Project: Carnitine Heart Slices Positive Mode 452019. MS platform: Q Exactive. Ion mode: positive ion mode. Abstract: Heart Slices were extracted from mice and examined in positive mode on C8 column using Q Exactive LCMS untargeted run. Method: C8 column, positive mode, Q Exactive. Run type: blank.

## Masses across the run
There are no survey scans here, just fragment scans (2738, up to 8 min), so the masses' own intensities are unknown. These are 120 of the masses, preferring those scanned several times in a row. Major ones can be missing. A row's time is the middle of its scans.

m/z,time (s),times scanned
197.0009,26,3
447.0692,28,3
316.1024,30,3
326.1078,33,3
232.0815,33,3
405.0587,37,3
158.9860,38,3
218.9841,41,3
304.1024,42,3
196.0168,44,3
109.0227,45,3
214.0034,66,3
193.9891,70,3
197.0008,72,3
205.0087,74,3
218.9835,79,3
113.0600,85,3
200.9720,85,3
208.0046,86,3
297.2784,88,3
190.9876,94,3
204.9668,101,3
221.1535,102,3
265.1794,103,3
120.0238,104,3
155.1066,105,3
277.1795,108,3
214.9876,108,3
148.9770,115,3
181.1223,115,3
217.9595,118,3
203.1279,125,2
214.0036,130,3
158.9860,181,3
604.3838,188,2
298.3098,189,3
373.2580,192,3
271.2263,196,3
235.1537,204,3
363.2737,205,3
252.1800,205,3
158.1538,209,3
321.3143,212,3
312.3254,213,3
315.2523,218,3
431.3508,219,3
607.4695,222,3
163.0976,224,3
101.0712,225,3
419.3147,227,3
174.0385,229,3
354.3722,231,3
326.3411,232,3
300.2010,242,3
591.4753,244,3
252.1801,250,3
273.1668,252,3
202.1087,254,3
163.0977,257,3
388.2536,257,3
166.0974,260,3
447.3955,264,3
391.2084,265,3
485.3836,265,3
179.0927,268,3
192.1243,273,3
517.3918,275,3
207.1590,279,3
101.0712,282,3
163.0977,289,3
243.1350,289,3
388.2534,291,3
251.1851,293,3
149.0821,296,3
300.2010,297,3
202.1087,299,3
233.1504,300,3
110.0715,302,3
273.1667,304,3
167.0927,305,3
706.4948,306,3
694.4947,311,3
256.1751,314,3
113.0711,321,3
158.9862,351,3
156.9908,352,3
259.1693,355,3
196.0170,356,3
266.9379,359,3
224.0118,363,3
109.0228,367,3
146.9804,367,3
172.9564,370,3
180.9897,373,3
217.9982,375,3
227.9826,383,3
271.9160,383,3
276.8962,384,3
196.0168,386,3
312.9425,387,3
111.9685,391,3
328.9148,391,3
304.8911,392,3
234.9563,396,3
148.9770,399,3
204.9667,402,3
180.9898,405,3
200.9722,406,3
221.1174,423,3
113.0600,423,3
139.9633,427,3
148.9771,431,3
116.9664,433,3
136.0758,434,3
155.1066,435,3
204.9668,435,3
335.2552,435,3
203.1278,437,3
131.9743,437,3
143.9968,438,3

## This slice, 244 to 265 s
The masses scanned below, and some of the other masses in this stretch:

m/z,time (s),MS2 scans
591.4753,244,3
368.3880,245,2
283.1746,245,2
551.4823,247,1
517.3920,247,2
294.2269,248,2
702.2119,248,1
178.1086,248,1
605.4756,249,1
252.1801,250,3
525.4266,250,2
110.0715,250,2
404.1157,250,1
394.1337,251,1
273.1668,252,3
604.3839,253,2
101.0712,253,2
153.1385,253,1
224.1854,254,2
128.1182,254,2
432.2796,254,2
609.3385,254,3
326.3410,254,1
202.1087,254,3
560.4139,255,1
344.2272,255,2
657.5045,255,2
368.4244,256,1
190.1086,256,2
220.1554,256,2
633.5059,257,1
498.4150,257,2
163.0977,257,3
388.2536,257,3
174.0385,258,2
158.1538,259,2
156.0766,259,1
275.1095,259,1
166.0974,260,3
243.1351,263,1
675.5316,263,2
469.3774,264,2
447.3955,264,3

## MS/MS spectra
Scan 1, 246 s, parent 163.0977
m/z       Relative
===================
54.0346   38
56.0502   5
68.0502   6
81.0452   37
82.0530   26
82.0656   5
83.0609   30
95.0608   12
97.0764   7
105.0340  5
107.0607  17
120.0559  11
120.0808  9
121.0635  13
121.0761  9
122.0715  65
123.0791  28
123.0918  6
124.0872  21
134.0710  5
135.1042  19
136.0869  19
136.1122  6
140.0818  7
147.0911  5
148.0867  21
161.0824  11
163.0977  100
Fragments: 136.0869 C7H10N3+, 124.0872 C6H10N3+, 122.0715 C6H8N3+, 83.0609 C4H7N2+, 81.0452 C4H5N2+, 54.0346 C3H4N+. Ion formula C8H11N4+; adduct and structure open. (p = 0.99)

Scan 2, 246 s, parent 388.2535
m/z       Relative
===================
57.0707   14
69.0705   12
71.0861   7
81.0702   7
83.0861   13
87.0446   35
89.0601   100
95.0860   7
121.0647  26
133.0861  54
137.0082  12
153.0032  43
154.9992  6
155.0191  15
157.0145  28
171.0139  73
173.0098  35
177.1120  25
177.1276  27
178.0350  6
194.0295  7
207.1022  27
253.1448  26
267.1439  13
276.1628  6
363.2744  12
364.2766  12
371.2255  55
Assigned ions: 207.1022 C12H15O3+, 177.1276 C12H17O+, 133.0861 C6H13O3+, 121.0647 C8H9O+, 89.0601 C4H9O2+, 87.0446 C4H7O2+. Likely Octaethylene glycol, OCCOCCOCCOCCOCCOCCOCCOCCO (C16H34O9, [M+NH4]+). (p = 0.83).
Candidates for C16H34O9 [M+NH4]+, with the chance of each: Octaethylene glycol, OCCOCCOCCOCCOCCOCCOCCOCCO, p=83% | not listed, p=17%

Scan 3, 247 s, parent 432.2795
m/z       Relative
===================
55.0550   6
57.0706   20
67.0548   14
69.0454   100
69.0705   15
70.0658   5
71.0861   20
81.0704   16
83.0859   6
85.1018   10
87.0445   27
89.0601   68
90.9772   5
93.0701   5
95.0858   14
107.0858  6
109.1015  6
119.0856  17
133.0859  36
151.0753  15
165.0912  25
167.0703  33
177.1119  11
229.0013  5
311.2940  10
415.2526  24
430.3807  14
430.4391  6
By mass alone: 133.0859 C6H13O3+, 89.0601 C4H9O2+, 87.0445 C4H7O2+, 71.0861 C5H11+, 69.0454 C3H5N2+. Often a marker: 133.0859 (polyethylene glycol unit), 89.0601 (polyethylene glycol unit); isomers are possible. Formula candidates: C19H38N5O6+ 0.20. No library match.

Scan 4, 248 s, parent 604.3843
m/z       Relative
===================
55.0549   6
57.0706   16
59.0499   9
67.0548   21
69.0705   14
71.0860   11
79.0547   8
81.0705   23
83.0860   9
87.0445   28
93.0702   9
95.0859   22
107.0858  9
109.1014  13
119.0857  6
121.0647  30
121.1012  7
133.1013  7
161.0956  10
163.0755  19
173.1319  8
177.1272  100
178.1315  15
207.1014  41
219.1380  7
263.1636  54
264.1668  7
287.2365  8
Assigned product ions: 263.1636 C16H23O3+, 207.1014 C12H15O3+, 177.1272 C12H17O+. [M+NH4]+ of C34H50O8; probably Cc1cc(CCC(=O)OCCOCCOCCOC(=O)CCc2cc(C)c(O)c(C(C)(C)C)c2)cc(C(C)(C)C)c1O or a near isomer. (p = 0.75).
Candidates for C34H50O8 [M+NH4]+, with the chance of each: Cc1cc(CCC(=O)OCCOCCOCCOC(=O)CCc2cc(C)c(O)c(C(C)(C)C)c2)cc(C(C)(C)C)c1O, p=43% | Cc1cc(O)c(C(C)(C)C)cc1CCC(=O)OCCOCCOCCOC(=O)CCc1cc(C)c(O)c(C(C)(C)C)c1, p=3% | Cc1cc(O)c(C(C)(C)C)cc1CCC(=O)OCCOCCOCCOC(=O)CCc1cc(C(C)(C)C)c(O)cc1C, p=3% | not listed, p=51%

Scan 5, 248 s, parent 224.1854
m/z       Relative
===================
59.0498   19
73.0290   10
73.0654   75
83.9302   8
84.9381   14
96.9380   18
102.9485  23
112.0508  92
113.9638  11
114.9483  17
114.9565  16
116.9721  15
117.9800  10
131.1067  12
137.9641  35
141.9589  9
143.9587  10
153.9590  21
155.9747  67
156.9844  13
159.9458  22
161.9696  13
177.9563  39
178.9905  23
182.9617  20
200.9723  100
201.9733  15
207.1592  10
Fragment formulas: 207.1592 C10H23O4+, 131.1067 C7H15O2+, 73.0654 C4H9O+, 73.0290 C3H5O2+, 59.0498 C3H7O+. C10H26NO4+; most likely C10H22O4 as [M+NH4]+. No structure assigned. Much of the strong signal is not assigned to this ion.

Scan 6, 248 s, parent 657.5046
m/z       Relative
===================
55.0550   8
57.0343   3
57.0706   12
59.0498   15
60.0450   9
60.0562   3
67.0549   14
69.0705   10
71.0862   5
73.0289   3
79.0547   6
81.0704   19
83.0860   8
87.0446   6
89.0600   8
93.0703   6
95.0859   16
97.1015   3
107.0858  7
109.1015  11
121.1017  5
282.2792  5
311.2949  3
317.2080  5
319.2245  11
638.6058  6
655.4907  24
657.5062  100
Ion formula C39H70NaO6+; adduct and structure open. A better scan would help confirm this. (p = 0.94)

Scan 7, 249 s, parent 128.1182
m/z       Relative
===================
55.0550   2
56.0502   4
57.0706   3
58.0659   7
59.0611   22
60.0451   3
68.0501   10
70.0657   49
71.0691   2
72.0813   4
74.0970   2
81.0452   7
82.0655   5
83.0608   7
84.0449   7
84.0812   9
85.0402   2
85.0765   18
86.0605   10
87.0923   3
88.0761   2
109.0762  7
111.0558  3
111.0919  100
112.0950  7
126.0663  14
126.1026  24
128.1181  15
Peaks explained: 111.0919 C6H11N2+, 70.0657 C4H8N+. Ion formula C6H14N3+; adduct and structure open. (p = 0.99)

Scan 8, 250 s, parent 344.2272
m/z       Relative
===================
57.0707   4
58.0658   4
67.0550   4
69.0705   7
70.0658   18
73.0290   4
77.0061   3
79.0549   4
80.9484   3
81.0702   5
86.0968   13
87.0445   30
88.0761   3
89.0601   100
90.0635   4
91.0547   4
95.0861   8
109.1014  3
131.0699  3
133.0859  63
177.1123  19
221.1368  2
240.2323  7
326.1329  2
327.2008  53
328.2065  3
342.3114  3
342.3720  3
Assigned ions: 327.2008 C14H31O8+, 133.0859 C6H13O3+, 89.0601 C4H9O2+, 87.0445 C4H7O2+. [M+NH4]+ of C14H30O8: heptaethylene glycol, OCCOCCOCCOCCOCCOCCOCCO, or an isomer much like it. (p = 0.93).
Candidates for C14H30O8 [M+NH4]+, with the chance of each: heptaethylene glycol, OCCOCCOCCOCCOCCOCCOCCO, p=46% | not listed, p=54%

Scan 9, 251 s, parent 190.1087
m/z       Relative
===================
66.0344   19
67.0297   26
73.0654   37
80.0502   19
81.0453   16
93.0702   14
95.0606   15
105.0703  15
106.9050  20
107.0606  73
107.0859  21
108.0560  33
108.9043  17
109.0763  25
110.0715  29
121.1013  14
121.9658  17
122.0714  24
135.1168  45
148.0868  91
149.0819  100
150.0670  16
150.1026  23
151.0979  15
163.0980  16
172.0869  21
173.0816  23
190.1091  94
Peaks explained: 149.0819 C7H9N4+, 148.0868 C8H10N3+, 110.0715 C5H8N3+, 108.0560 C5H6N3+, 107.0606 C6H7N2+, 67.0297 C3H3N2+. Ion formula C9H12N5+; adduct and structure open. (p = 0.99)

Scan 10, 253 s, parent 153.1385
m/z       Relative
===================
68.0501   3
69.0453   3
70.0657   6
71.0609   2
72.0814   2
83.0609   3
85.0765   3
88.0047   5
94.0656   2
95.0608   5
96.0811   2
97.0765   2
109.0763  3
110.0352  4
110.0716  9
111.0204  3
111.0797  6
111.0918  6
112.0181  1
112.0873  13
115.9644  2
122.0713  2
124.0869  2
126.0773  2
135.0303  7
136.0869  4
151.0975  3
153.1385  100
Losses from the precursor: C3H6 to 111.0918, C4H8 to 97.0765, C3H9N to 94.0656, C5H8 to 85.0765. Assigned ions: 111.0918 C6H11N2+, 95.0608 C5H7N2+, 70.0657 C4H8N+. Tentative composition C9H17N2+.

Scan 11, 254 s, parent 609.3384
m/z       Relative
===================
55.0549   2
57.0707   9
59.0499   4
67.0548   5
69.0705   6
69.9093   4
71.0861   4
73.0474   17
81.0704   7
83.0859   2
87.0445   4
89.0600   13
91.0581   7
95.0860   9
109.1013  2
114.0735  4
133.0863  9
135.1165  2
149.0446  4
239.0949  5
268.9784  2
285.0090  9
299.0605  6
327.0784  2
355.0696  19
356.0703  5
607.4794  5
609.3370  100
Likely siloxane background ion. (p = 0.95)

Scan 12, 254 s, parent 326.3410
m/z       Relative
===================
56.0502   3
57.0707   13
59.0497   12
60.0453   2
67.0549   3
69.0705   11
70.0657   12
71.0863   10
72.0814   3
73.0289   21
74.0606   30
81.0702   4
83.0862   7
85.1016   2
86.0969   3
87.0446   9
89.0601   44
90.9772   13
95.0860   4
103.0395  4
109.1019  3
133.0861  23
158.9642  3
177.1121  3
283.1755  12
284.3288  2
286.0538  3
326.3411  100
Ion formula C21H44NO+; adduct and structure open. A better scan would help confirm this.

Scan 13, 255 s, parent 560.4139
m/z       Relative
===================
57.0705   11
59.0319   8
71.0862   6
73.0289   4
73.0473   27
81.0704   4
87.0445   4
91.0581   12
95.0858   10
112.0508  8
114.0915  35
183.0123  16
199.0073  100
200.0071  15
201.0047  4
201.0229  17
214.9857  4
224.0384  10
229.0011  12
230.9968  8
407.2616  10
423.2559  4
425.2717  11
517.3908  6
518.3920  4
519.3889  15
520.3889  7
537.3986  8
By mass alone: 114.0915 C6H12NO+, 112.0508 C4H6N3O+, 95.0858 C7H11+, 71.0862 C5H11+, 57.0705 C4H9+. Formula: undetermined. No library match.

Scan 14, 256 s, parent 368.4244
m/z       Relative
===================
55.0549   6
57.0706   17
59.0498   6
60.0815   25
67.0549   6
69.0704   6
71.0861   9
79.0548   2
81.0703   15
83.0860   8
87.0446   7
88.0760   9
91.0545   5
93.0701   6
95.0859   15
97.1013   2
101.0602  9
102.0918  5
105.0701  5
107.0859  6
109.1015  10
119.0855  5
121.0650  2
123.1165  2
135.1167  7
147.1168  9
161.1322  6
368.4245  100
Assigned product ions: 60.0815 C3H10N+, 57.0706 C4H9+. Tentative composition C25H54N+.

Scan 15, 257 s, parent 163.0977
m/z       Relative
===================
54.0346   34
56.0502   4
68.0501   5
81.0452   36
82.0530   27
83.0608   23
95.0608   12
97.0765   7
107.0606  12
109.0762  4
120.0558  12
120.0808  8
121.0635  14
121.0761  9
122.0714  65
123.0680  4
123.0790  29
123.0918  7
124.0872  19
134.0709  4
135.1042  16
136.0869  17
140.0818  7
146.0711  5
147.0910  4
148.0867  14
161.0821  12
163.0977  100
Peaks explained: 136.0869 C7H10N3+, 124.0872 C6H10N3+, 122.0714 C6H8N3+, 83.0608 C4H7N2+, 81.0452 C4H5N2+, 54.0346 C3H4N+. Ion formula C8H11N4+; adduct and structure open. (p = 1.00)

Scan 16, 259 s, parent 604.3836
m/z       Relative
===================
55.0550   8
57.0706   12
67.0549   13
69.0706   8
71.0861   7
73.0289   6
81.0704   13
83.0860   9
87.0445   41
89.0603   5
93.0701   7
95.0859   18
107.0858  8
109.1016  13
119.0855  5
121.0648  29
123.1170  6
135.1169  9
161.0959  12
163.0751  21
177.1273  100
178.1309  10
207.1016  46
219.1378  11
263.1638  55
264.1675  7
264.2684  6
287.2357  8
Peaks explained: 263.1638 C16H23O3+, 207.1016 C12H15O3+, 177.1273 C12H17O+, 87.0445 C4H7O2+. Tentatively Cc1cc(CCC(=O)OCCOCCOCCOC(=O)CCc2cc(C)c(O)c(C(C)(C)C)c2)cc(C(C)(C)C)c1O (C34H50O8, [M+NH4]+). (p = 0.56). Class: Benzene and substituted derivatives.
Candidates for C34H50O8 [M+NH4]+, with the chance of each: Cc1cc(CCC(=O)OCCOCCOCCOC(=O)CCc2cc(C)c(O)c(C(C)(C)C)c2)cc(C(C)(C)C)c1O, p=56% | not listed, p=44%

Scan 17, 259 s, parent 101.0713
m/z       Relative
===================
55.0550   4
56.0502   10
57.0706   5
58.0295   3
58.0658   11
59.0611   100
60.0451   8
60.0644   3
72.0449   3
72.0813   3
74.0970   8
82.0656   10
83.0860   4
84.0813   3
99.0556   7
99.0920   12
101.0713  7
Losses from the precursor: C2H2O to 59.0611, HNCO to 58.0658, CH3NO to 56.0502. Assigned product ions: 60.0451 C2H6NO+, 59.0611 C2H7N2+, 58.0658 C3H8N+, 56.0502 C3H6N+. C4H9N2O+; most likely C4H8N2O as [M+H]+. No structure assigned. (p = 0.82)

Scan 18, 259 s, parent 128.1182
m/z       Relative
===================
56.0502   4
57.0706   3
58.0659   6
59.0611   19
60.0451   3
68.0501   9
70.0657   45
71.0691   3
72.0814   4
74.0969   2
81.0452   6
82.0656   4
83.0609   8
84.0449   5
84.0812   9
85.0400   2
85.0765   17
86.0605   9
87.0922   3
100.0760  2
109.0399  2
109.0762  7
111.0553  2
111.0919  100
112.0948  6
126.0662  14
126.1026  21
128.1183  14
Fragment formulas: 111.0919 C6H11N2+, 85.0765 C4H9N2+, 84.0812 C5H10N+, 70.0657 C4H8N+, 68.0501 C4H6N+, 59.0611 C2H7N2+. Ion formula C6H14N3+; adduct and structure open. (p = 0.99)

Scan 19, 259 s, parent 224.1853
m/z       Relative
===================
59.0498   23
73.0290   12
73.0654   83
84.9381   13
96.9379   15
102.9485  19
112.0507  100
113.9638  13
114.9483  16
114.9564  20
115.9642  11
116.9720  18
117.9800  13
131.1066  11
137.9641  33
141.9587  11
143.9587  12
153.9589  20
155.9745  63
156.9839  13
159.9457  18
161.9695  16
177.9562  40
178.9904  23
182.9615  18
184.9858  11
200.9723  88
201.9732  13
Peaks explained: 73.0654 C4H9O+, 59.0498 C3H7O+. C10H26NO4+; most likely C10H22O4 as [M+NH4]+. No structure assigned. Much of the strong signal is not assigned to this ion.

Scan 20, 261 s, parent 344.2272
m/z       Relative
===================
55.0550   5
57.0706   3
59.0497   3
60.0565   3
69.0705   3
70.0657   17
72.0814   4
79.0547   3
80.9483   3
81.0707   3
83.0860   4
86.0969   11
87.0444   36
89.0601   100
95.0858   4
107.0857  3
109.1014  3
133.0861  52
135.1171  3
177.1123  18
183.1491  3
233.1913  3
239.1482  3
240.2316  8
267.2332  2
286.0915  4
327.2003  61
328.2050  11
Assigned product ions: 177.1123 C8H17O4+, 133.0861 C6H13O3+, 95.0858 C7H11+, 89.0601 C4H9O2+, 87.0444 C4H7O2+, 55.0550 C4H7+. [M+NH4]+ of C14H30O8: heptaethylene glycol, OCCOCCOCCOCCOCCOCCOCCO, or an isomer much like it. (p = 0.93).
Candidates for C14H30O8 [M+NH4]+, with the chance of each: heptaethylene glycol, OCCOCCOCCOCCOCCOCCOCCO, p=46% | not listed, p=54%

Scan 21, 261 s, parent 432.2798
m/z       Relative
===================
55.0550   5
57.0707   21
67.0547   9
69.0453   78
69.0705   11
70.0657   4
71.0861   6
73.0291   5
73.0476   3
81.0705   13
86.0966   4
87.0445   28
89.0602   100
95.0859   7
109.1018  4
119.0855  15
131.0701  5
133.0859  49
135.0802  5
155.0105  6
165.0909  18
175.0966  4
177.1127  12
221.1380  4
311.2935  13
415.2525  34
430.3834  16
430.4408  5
Assigned ions: 133.0859 C6H13O3+, 89.0602 C4H9O2+, 87.0445 C4H7O2+. Tentative composition C18H42NO10+. (p = 0.73)

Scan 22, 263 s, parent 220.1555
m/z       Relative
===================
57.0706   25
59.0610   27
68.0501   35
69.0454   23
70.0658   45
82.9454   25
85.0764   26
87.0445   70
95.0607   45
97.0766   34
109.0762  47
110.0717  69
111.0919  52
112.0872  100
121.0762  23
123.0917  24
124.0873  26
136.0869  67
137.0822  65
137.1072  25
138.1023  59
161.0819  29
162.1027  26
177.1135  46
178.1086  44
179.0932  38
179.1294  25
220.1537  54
Losses from the precursor: C3H6 to 178.1086, C3H9N to 161.0819. By mass alone: 137.0822 C6H9N4+, 136.0869 C7H10N3+, 112.0872 C5H10N3+, 110.0717 C5H8N3+, 87.0445 C4H7O2+. Often a marker: 110.0717 (histidine immonium); isomers are possible. Formula: undetermined. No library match.

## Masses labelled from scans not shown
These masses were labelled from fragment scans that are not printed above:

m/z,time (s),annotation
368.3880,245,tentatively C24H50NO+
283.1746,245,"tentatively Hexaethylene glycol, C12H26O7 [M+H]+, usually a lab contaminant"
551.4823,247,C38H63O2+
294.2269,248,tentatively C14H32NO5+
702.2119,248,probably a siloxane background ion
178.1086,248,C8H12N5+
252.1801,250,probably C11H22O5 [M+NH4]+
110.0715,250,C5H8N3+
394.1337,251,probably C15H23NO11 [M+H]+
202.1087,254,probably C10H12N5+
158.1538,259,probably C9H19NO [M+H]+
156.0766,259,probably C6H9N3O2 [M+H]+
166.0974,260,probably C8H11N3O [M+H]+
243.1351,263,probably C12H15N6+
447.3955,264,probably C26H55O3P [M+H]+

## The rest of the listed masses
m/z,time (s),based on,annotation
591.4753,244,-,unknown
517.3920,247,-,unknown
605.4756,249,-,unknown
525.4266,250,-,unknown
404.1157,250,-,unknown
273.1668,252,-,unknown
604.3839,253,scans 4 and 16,"likely Cc1cc(CCC(=O)OCCOCCOCCOC(=O)CCc2cc(C)c(O)c(C(C)(C)C)c2)cc(C(C)(C)C)c1O or an isomer, C34H50O8 [M+NH4]+, usually a lab contaminant"
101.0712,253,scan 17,probably C4H8N2O [M+H]+
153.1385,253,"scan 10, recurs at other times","tentatively C9H17N2+ (perhaps background, or a peak's tail)"
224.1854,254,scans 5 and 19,probably C10H22O4 [M+NH4]+ (the spectrum may be mixed)
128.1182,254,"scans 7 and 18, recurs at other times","C6H14N3+ (perhaps background, or a peak's tail)"
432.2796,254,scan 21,tentatively C18H42NO10+
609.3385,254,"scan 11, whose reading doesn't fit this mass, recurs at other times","unknown (perhaps background, or a peak's tail)"
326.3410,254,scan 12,probably C21H44NO+
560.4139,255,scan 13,unknown
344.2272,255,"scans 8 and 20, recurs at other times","heptaethylene glycol or an isomer, C14H30O8 [M+NH4]+, usually a lab contaminant (perhaps background, or a peak's tail)"
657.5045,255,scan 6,probably C39H70NaO6+
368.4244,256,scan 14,tentatively C25H54N+
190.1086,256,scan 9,C9H12N5+
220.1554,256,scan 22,unknown
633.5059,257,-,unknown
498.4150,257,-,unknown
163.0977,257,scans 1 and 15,C8H11N4+
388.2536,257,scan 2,"likely Octaethylene glycol, C16H34O9 [M+NH4]+, usually a lab contaminant"
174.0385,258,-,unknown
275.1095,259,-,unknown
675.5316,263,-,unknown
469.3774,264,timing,probably [M+Na]+ of the molecule that gives 447.3955 (C26H55O3P)

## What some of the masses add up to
- At 264 s, 2 masses probably come from one molecule, C26H55O3P: 447.3955 [M+H]+ and 469.3774 [M+Na]+.